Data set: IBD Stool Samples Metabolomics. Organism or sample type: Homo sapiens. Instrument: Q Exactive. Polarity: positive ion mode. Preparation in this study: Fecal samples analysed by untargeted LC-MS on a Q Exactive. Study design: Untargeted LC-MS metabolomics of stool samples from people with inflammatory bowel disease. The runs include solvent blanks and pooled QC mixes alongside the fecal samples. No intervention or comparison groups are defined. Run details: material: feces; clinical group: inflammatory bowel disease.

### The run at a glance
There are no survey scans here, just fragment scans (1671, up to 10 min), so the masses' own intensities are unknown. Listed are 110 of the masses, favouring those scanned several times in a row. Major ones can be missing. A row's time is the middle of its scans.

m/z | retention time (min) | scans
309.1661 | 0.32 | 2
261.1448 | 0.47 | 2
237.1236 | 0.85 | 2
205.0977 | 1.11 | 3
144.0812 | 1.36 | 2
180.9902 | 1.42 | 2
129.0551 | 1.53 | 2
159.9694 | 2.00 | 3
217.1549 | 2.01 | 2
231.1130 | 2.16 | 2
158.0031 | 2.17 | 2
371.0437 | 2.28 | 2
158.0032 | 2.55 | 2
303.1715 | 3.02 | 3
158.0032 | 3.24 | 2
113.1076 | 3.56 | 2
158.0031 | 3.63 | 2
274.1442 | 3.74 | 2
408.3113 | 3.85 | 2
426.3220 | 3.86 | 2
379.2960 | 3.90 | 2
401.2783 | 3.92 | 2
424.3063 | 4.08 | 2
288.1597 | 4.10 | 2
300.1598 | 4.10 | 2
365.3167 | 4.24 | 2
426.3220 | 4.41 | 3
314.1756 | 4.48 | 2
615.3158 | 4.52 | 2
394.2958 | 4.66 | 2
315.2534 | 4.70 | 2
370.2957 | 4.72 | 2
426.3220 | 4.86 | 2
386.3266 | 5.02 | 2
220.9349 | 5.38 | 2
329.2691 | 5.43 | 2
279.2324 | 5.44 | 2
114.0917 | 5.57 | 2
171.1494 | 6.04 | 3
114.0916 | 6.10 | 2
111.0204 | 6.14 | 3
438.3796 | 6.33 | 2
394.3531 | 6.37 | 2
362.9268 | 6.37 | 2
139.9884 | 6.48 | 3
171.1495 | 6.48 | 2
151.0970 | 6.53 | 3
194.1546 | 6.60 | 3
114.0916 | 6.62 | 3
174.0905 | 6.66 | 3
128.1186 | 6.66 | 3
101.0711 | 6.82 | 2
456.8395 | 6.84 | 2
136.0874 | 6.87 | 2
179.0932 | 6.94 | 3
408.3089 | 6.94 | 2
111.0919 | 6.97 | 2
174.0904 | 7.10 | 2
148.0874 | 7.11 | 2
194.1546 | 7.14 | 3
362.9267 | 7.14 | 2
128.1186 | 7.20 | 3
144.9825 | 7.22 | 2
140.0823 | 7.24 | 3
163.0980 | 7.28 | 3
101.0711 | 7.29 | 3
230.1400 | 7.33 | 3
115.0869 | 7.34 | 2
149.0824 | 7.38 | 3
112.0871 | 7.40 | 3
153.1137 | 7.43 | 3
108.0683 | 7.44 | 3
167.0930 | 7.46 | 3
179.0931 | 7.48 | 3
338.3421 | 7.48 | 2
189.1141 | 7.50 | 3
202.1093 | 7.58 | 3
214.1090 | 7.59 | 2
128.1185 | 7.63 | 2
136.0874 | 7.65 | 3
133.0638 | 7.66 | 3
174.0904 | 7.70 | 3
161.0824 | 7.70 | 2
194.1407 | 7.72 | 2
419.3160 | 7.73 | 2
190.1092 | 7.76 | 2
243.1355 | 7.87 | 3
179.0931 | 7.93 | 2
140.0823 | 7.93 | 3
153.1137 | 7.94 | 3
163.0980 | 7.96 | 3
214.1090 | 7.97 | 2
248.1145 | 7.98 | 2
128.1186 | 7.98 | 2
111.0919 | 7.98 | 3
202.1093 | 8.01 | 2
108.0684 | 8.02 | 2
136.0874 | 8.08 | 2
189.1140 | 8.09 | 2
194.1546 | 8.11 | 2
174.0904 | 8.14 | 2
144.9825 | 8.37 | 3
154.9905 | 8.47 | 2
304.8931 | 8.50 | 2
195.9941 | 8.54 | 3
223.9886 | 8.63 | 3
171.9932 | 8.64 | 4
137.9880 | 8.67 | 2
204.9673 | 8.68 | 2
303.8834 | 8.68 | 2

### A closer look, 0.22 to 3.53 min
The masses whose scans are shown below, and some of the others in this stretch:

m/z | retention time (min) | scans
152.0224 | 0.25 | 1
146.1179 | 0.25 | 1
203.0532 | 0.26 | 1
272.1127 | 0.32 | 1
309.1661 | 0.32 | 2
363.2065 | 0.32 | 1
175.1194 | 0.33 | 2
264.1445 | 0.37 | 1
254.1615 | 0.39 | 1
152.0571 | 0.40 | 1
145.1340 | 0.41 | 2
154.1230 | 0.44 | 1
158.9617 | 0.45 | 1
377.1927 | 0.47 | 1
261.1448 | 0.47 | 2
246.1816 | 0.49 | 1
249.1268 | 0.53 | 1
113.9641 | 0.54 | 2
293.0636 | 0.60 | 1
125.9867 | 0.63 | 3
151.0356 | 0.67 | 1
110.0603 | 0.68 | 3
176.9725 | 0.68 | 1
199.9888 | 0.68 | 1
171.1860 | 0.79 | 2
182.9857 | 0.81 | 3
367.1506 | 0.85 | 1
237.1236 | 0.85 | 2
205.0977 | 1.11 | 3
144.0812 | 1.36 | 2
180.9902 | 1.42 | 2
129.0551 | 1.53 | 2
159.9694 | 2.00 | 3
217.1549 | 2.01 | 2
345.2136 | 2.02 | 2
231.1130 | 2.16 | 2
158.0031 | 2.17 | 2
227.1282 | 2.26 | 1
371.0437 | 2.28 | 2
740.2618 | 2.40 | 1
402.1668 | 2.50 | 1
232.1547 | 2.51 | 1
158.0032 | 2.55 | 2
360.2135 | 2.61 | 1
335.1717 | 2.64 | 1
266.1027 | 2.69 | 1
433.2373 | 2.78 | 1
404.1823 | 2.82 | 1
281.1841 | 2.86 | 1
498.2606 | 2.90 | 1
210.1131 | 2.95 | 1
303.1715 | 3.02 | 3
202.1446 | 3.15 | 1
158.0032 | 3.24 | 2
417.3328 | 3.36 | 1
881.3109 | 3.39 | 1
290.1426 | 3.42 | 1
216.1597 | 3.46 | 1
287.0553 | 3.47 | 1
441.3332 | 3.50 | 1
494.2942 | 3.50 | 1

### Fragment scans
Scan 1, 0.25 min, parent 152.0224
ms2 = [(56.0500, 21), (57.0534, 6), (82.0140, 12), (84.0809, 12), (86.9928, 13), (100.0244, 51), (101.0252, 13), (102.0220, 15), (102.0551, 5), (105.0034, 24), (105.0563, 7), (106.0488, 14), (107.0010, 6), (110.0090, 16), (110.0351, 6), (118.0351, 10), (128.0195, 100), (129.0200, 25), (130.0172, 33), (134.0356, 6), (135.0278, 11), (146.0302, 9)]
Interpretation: Unassigned.

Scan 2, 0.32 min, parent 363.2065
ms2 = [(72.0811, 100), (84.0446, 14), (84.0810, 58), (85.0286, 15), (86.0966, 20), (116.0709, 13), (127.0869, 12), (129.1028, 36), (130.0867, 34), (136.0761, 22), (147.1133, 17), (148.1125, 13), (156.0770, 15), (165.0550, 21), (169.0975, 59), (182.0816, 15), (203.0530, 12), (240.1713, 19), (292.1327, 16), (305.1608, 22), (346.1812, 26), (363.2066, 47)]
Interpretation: Tentative composition C15H31N4O4S+. Confidence 0.56.
Fragment ions:
m/z 72.0811 C4H10N+
m/z 84.0446 C4H6NO+
m/z 84.0810 C5H10N+
m/z 85.0286 C4H5O2+
m/z 86.0966 C5H12N+
m/z 116.0709 C5H10NO2+
m/z 127.0869 C6H11N2O+
m/z 129.1028 C6H13N2O+
m/z 130.0867 C6H12NO2+
m/z 136.0761 C8H10NO+
m/z 147.1133 C6H15N2O2+
m/z 148.1125 C10H14N+
m/z 156.0770 C6H10N3O2+
m/z 165.0550 C9H9O3+
m/z 169.0975 C8H13N2O2+
m/z 182.0816 C9H12NO3+
m/z 240.1713 C12H22N3O2+
m/z 292.1327 C11H22N3O4S+ loss of C4H9N
m/z 346.1812 C15H28N3O4S+ loss of NH3
m/z 363.2066 C15H31N4O4S+ precursor

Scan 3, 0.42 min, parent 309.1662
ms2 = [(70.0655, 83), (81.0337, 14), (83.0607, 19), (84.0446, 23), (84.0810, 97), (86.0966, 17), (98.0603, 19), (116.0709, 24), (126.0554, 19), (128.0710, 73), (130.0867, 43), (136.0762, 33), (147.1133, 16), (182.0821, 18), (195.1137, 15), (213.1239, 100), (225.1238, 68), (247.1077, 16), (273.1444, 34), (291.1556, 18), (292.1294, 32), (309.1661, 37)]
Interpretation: Likely formula C12H24N2O7 ([M+H]+, ion C12H25N2O7+). A better scan would help confirm this. Confidence 0.88.
Chance of each structure for C12H24N2O7 [M+H]+:
0.15 fructosyl-lysine, NC(CCCCNCC(=O)C(O)C(O)C(O)CO)C(=O)O
0.03 NC(CCCCNC(C=O)C(O)C(O)C(O)CO)C(=O)O
0.03 Glucoselysine, NC(CCCCNC1C(O)OC(CO)C(O)C1O)C(=O)O
0.03 NCCCCC(NC(C=O)C(O)C(O)C(O)CO)C(=O)O (in silico)
0.76 none of these
Fragment ions:
m/z 70.0655 C4H8N+
m/z 81.0337 C5H5O+
m/z 83.0607 C4H7N2+
m/z 84.0446 C4H6NO+
m/z 84.0810 C5H10N+
m/z 86.0966 C5H12N+
m/z 98.0603 C5H8NO+
m/z 116.0709 C5H10NO2+
m/z 126.0554 C6H8NO2+
m/z 128.0710 C6H10NO2+
m/z 130.0867 C6H12NO2+
m/z 136.0762 C8H10NO+
m/z 147.1133 C6H15N2O2+
m/z 182.0821 C9H12NO3+
m/z 195.1137 C10H15N2O2+
m/z 213.1239 C10H17N2O3+
m/z 225.1238 C11H17N2O3+
m/z 273.1444 C12H21N2O5+ loss of 2 H2O
m/z 291.1556 C12H23N2O6+ loss of H2O
m/z 309.1661 C12H25N2O7+ precursor

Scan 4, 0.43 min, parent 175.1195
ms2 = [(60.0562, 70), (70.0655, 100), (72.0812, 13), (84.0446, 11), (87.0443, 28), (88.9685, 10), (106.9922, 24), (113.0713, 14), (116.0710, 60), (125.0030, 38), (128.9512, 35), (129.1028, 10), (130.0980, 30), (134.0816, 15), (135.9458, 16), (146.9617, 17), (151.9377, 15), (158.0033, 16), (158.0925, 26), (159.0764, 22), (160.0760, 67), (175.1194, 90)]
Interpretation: Likely Arginine, NC(N)=NCCCC(N)C(=O)O (C6H14N4O2, [M+H]+). Confidence 0.80. Likely class: Carboxylic acids and derivatives.
Chance of each structure for C6H14N4O2 [M+H]+:
0.80 Arginine, NC(N)=NCCCC(N)C(=O)O
0.20 none of these
Fragment ions:
m/z 70.0655 C4H8N+
m/z 72.0812 C4H10N+
m/z 84.0446 C4H6NO+ loss of C2H9N3O
m/z 87.0443 C4H7O2+ loss of C2H8N4
m/z 113.0713 C5H9N2O+ loss of CH6N2O
m/z 116.0710 C5H10NO2+ (piece *CCCC(N)C(=O)O)
m/z 130.0980 C5H12N3O+ loss of CH3NO
m/z 158.0925 C6H12N3O2+ loss of NH3
m/z 175.1194 C6H15N4O2+ precursor

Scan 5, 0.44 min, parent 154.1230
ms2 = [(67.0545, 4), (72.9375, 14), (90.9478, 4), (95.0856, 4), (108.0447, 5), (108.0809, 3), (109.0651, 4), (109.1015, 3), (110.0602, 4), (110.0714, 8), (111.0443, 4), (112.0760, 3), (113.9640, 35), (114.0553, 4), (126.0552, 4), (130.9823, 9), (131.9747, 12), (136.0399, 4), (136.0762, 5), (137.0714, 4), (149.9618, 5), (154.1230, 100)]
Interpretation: Tentative composition C9H16NO+. A better scan would help confirm this.

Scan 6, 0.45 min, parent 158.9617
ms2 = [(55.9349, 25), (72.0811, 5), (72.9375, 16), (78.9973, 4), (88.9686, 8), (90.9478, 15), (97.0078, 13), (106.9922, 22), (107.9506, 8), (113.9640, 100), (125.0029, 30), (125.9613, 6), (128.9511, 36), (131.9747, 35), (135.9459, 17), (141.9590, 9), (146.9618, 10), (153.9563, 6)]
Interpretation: Likely salt cluster ion. Confidence 0.80.

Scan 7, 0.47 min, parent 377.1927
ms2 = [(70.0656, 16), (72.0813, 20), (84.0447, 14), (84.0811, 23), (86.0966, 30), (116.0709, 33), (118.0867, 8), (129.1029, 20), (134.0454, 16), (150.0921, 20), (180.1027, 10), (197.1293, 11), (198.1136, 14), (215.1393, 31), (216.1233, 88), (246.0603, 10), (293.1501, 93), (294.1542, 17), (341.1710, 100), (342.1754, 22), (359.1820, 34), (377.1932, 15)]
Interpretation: Likely formula C16H28N2O8 ([M+H]+, ion C16H29N2O8+). Confidence 0.87. Likely class: Carboxylic acids and derivatives.
Chance of each structure for C16H28N2O8 [M+H]+:
0.09 CC(C)C(NCC(=O)C(O)C(O)C(O)CO)C(=O)N1CCCC1C(=O)O (in silico)
0.05 CC(C)C(NCC1(O)OC(CO)C(O)C1O)C(=O)N1CCCC1C(=O)O (in silico)
0.86 none of these
Fragment ions:
m/z 70.0656 C4H8N+
m/z 72.0813 C4H10N+
m/z 84.0447 C4H6NO+
m/z 84.0811 C5H10N+
m/z 86.0966 C5H12N+
m/z 116.0709 C5H10NO2+
m/z 118.0867 C5H12NO2+
m/z 129.1029 C6H13N2O+
m/z 134.0454 C4H8NO4+
m/z 150.0921 C9H12NO+
m/z 180.1027 C10H14NO2+
m/z 197.1293 C10H17N2O2+
m/z 198.1136 C10H16NO3+
m/z 215.1393 C10H19N2O3+
m/z 216.1233 C10H18NO4+
m/z 293.1501 C15H21N2O4+
m/z 341.1710 C16H25N2O6+ loss of 2 H2O
m/z 359.1820 C16H27N2O7+ loss of H2O
m/z 377.1932 C16H29N2O8+ precursor

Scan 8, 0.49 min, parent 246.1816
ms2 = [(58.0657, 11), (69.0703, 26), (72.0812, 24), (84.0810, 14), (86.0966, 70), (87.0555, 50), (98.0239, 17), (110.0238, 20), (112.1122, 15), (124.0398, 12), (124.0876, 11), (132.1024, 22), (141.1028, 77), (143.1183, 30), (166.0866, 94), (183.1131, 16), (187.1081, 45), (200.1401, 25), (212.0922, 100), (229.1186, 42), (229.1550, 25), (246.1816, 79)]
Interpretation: Tentative composition C11H24N3O3+. This ion alone may not settle the call. Confidence 0.72.
Fragment ions:
m/z 58.0657 C3H8N+
m/z 69.0703 C5H9+
m/z 72.0812 C4H10N+
m/z 84.0810 C5H10N+
m/z 86.0966 C5H12N+
m/z 87.0555 C3H7N2O+
m/z 98.0239 C4H4NO2+
m/z 110.0238 C5H4NO2+
m/z 112.1122 C7H14N+
m/z 124.0398 C6H6NO2+
m/z 124.0876 C6H10N3+
m/z 132.1024 C6H14NO2+
m/z 141.1028 C7H13N2O+
m/z 143.1183 C7H15N2O+
m/z 183.1131 C9H15N2O2+
m/z 187.1081 C8H15N2O3+ loss of C3H9N
m/z 200.1401 C9H18N3O2+ loss of C2H6O
m/z 229.1550 C11H21N2O3+ loss of NH3
m/z 246.1816 C11H24N3O3+ precursor

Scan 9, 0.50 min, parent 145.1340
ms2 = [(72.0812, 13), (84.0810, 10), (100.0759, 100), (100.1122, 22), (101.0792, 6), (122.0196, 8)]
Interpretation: Likely formula C7H16N2O ([M+H]+, ion C7H17N2O+). Confidence 0.82.
Fragment ions:
m/z 72.0812 C4H10N+ loss of C3H7NO
m/z 84.0810 C5H10N+ loss of C2H7NO
m/z 100.0759 C5H10NO+ loss of C2H7N
m/z 100.1122 C6H14N+ loss of CH3NO

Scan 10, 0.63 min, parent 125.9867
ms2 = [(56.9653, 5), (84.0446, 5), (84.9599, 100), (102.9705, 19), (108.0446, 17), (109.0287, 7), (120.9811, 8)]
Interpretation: Reads as calcium adduct ion (CaC3H4NO2+). Confidence 0.65.

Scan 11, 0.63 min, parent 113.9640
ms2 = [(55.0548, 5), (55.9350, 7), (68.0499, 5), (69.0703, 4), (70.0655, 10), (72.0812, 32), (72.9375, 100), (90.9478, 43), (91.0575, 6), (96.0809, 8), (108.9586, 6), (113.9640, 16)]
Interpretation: Reads as iron adduct ion (FeC2H4NO+). Confidence 0.97.

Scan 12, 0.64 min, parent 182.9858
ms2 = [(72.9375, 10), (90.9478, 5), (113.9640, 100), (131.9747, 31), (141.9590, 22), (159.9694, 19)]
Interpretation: Likely inorganic or metal-containing ion. Confidence 0.80.

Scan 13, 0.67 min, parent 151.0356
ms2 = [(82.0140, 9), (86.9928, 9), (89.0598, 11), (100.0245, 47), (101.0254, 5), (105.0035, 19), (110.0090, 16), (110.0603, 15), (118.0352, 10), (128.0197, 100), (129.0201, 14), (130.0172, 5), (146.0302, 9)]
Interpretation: Reads as magnesium adduct ion (MgC5H7N2O2+). Confidence 0.79.

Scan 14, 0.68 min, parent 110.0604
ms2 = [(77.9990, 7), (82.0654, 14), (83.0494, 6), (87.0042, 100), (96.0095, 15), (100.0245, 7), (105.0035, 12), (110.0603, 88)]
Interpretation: Tentative composition C6H8NO+. A better scan would help confirm this. Much of the strong signal is not assigned to this ion.

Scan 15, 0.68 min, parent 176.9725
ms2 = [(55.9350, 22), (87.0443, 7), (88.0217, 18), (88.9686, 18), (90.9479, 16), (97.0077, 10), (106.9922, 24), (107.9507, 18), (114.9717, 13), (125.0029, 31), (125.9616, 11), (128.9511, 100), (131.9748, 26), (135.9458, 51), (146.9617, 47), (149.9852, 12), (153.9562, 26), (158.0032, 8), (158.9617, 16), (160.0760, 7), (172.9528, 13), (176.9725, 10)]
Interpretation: Likely inorganic or metal-containing ion. Confidence 0.80.

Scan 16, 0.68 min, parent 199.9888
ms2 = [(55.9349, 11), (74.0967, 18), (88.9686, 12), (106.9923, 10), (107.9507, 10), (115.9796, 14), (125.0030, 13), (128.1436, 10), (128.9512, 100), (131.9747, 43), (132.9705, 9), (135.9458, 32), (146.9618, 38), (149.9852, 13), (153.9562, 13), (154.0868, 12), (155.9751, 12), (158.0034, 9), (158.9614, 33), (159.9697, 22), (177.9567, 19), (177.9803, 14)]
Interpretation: Likely inorganic or metal-containing ion. Confidence 0.80.

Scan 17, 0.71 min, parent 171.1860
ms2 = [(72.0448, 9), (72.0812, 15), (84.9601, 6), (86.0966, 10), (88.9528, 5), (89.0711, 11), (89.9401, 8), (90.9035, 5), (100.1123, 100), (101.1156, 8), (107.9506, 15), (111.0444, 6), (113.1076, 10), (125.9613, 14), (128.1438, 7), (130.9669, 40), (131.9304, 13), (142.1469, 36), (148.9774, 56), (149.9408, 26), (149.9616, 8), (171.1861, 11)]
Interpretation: The ion is C10H23N2+. A better scan would help confirm this.

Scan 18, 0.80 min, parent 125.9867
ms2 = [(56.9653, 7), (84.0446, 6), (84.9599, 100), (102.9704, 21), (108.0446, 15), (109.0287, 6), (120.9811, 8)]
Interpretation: Reads as calcium adduct ion (CaC3H4NO2+). Confidence 0.65.

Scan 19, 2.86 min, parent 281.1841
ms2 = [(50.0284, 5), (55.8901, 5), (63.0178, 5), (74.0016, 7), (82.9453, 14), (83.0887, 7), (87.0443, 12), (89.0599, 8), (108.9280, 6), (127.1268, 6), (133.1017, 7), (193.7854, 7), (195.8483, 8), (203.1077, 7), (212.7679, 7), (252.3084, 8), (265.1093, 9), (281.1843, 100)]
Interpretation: The ion is C13H26N2NaO3+. This ion alone may not settle the call.

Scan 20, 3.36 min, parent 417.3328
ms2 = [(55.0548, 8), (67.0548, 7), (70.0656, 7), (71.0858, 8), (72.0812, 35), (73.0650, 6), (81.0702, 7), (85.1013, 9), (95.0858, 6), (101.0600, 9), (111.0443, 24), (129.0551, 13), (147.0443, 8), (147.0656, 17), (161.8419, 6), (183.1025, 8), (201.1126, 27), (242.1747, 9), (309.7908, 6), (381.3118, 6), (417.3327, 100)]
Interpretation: Tentative composition C22H45N2O5+. This ion alone may not settle the call. Confidence 0.90.
Fragment ions:
m/z 55.0548 C4H7+
m/z 67.0548 C5H7+
m/z 70.0656 C4H8N+
m/z 71.0858 C5H11+
m/z 72.0812 C4H10N+
m/z 73.0650 C4H9O+
m/z 81.0702 C6H9+
m/z 85.1013 C6H13+
m/z 95.0858 C7H11+
m/z 101.0600 C5H9O2+
m/z 111.0443 C6H7O2+
m/z 129.0551 C6H9O3+
m/z 147.0443 C9H7O2+
m/z 147.0656 C6H11O4+
m/z 183.1025 C10H15O3+
m/z 201.1126 C10H17O4+
m/z 242.1747 C13H24NO3+
m/z 381.3118 C22H41N2O3+ loss of 2 H2O
m/z 417.3327 C22H45N2O5+ precursor

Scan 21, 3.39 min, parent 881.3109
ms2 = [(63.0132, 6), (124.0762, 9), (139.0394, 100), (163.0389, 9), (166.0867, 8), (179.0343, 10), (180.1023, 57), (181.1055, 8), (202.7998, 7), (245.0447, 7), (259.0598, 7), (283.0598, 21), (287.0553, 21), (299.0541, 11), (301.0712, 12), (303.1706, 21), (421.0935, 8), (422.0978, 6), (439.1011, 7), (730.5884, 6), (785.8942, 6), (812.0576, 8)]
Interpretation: Tentative composition C42H57O16S2+. This ion alone may not settle the call. Confidence 0.53.
Fragment ions:
m/z 139.0394 C7H7O3+
m/z 163.0389 C9H7O3+
m/z 179.0343 C9H7O4+
m/z 245.0447 C13H9O5+
m/z 259.0598 C14H11O5+
m/z 283.0598 C16H11O5+
m/z 287.0553 C15H11O6+
m/z 299.0541 C20H11OS+
m/z 301.0712 C16H13O6+
m/z 439.1011 C27H19O4S+

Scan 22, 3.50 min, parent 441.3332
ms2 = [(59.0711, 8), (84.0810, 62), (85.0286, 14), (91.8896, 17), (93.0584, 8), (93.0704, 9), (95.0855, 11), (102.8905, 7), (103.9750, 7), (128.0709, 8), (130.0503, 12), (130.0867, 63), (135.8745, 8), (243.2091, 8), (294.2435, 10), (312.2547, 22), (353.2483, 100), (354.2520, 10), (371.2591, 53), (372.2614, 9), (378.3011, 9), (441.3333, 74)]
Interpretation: Likely formula C24H44N2O5 ([M+H]+, ion C24H45N2O5+). A better scan would help confirm this. Confidence 0.72.
Fragment ions:
m/z 84.0810 C5H10N+
m/z 85.0286 C4H5O2+
m/z 93.0704 C7H9+
m/z 95.0855 C7H11+
m/z 128.0709 C6H10NO2+
m/z 130.0503 C5H8NO3+
m/z 130.0867 C6H12NO2+
m/z 294.2435 C18H32NO2+
m/z 312.2547 C18H34NO3+
m/z 378.3011 C23H40NO3+ loss of CH5NO2
m/z 441.3333 C24H45N2O5+ precursor

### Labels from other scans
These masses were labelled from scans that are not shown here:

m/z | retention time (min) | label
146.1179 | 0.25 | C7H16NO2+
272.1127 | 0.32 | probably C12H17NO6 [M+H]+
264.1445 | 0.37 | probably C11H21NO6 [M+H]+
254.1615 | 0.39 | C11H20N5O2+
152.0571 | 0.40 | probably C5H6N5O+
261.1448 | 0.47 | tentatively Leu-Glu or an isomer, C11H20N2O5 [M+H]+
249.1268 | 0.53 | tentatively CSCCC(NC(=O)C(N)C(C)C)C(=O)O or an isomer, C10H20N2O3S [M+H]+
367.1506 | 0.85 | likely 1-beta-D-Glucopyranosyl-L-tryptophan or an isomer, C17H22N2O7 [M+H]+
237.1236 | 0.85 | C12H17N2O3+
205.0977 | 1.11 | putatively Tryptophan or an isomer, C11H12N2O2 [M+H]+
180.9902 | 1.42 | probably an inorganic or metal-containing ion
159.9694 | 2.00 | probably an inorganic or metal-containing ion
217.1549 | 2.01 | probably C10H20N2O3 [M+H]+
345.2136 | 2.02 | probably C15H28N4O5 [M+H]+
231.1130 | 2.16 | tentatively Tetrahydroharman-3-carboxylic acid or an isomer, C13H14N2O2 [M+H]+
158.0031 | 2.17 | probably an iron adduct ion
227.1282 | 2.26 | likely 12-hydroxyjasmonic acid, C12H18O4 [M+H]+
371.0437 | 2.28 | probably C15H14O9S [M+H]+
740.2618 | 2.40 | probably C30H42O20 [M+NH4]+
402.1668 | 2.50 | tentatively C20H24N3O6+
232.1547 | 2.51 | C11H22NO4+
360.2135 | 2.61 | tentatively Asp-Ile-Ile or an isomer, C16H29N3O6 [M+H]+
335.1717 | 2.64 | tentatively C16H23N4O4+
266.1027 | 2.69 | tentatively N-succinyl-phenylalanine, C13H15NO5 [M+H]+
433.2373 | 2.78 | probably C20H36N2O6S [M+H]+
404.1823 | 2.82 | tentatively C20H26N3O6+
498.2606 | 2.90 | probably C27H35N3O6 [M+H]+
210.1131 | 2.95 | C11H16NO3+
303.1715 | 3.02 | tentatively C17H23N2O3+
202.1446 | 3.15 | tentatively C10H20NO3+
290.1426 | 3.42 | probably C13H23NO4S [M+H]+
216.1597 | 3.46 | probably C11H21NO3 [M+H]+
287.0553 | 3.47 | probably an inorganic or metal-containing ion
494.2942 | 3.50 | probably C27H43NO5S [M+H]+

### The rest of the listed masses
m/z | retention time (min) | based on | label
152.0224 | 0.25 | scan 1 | unknown
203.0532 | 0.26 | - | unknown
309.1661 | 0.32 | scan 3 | probably C12H24N2O7 [M+H]+
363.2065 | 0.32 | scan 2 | tentatively C15H31N4O4S+
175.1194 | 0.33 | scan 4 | likely Arginine, C6H14N4O2 [M+H]+
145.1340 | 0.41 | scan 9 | probably C7H16N2O [M+H]+
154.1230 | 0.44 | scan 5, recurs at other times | tentatively C9H16NO+ (perhaps background, or a peak's tail)
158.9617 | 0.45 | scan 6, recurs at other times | probably a salt cluster ion (perhaps background, or a peak's tail)
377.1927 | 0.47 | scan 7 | probably C16H28N2O8 [M+H]+
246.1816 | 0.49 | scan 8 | tentatively C11H24N3O3+
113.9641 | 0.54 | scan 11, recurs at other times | probably an iron adduct ion (perhaps background, or a peak's tail)
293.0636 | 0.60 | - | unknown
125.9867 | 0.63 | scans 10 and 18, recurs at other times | probably a calcium adduct ion (perhaps background, or a peak's tail)
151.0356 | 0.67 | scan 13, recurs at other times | probably a magnesium adduct ion (perhaps background, or a peak's tail)
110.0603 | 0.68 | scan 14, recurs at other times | tentatively C6H8NO+ (the spectrum may be mixed) (perhaps background, or a peak's tail)
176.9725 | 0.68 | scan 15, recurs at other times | probably an inorganic or metal-containing ion (perhaps background, or a peak's tail)
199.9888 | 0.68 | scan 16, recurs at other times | probably an inorganic or metal-containing ion (perhaps background, or a peak's tail)
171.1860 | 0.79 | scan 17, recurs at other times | probably C10H23N2+ (perhaps background, or a peak's tail)
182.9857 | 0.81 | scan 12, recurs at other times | probably an inorganic or metal-containing ion (perhaps background, or a peak's tail)
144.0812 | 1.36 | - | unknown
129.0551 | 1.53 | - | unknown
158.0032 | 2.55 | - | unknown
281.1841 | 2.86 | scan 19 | probably C13H26N2NaO3+
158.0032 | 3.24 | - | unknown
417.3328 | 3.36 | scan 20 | tentatively C22H45N2O5+
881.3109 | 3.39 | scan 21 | tentatively C42H57O16S2+
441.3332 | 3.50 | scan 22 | probably C24H44N2O5 [M+H]+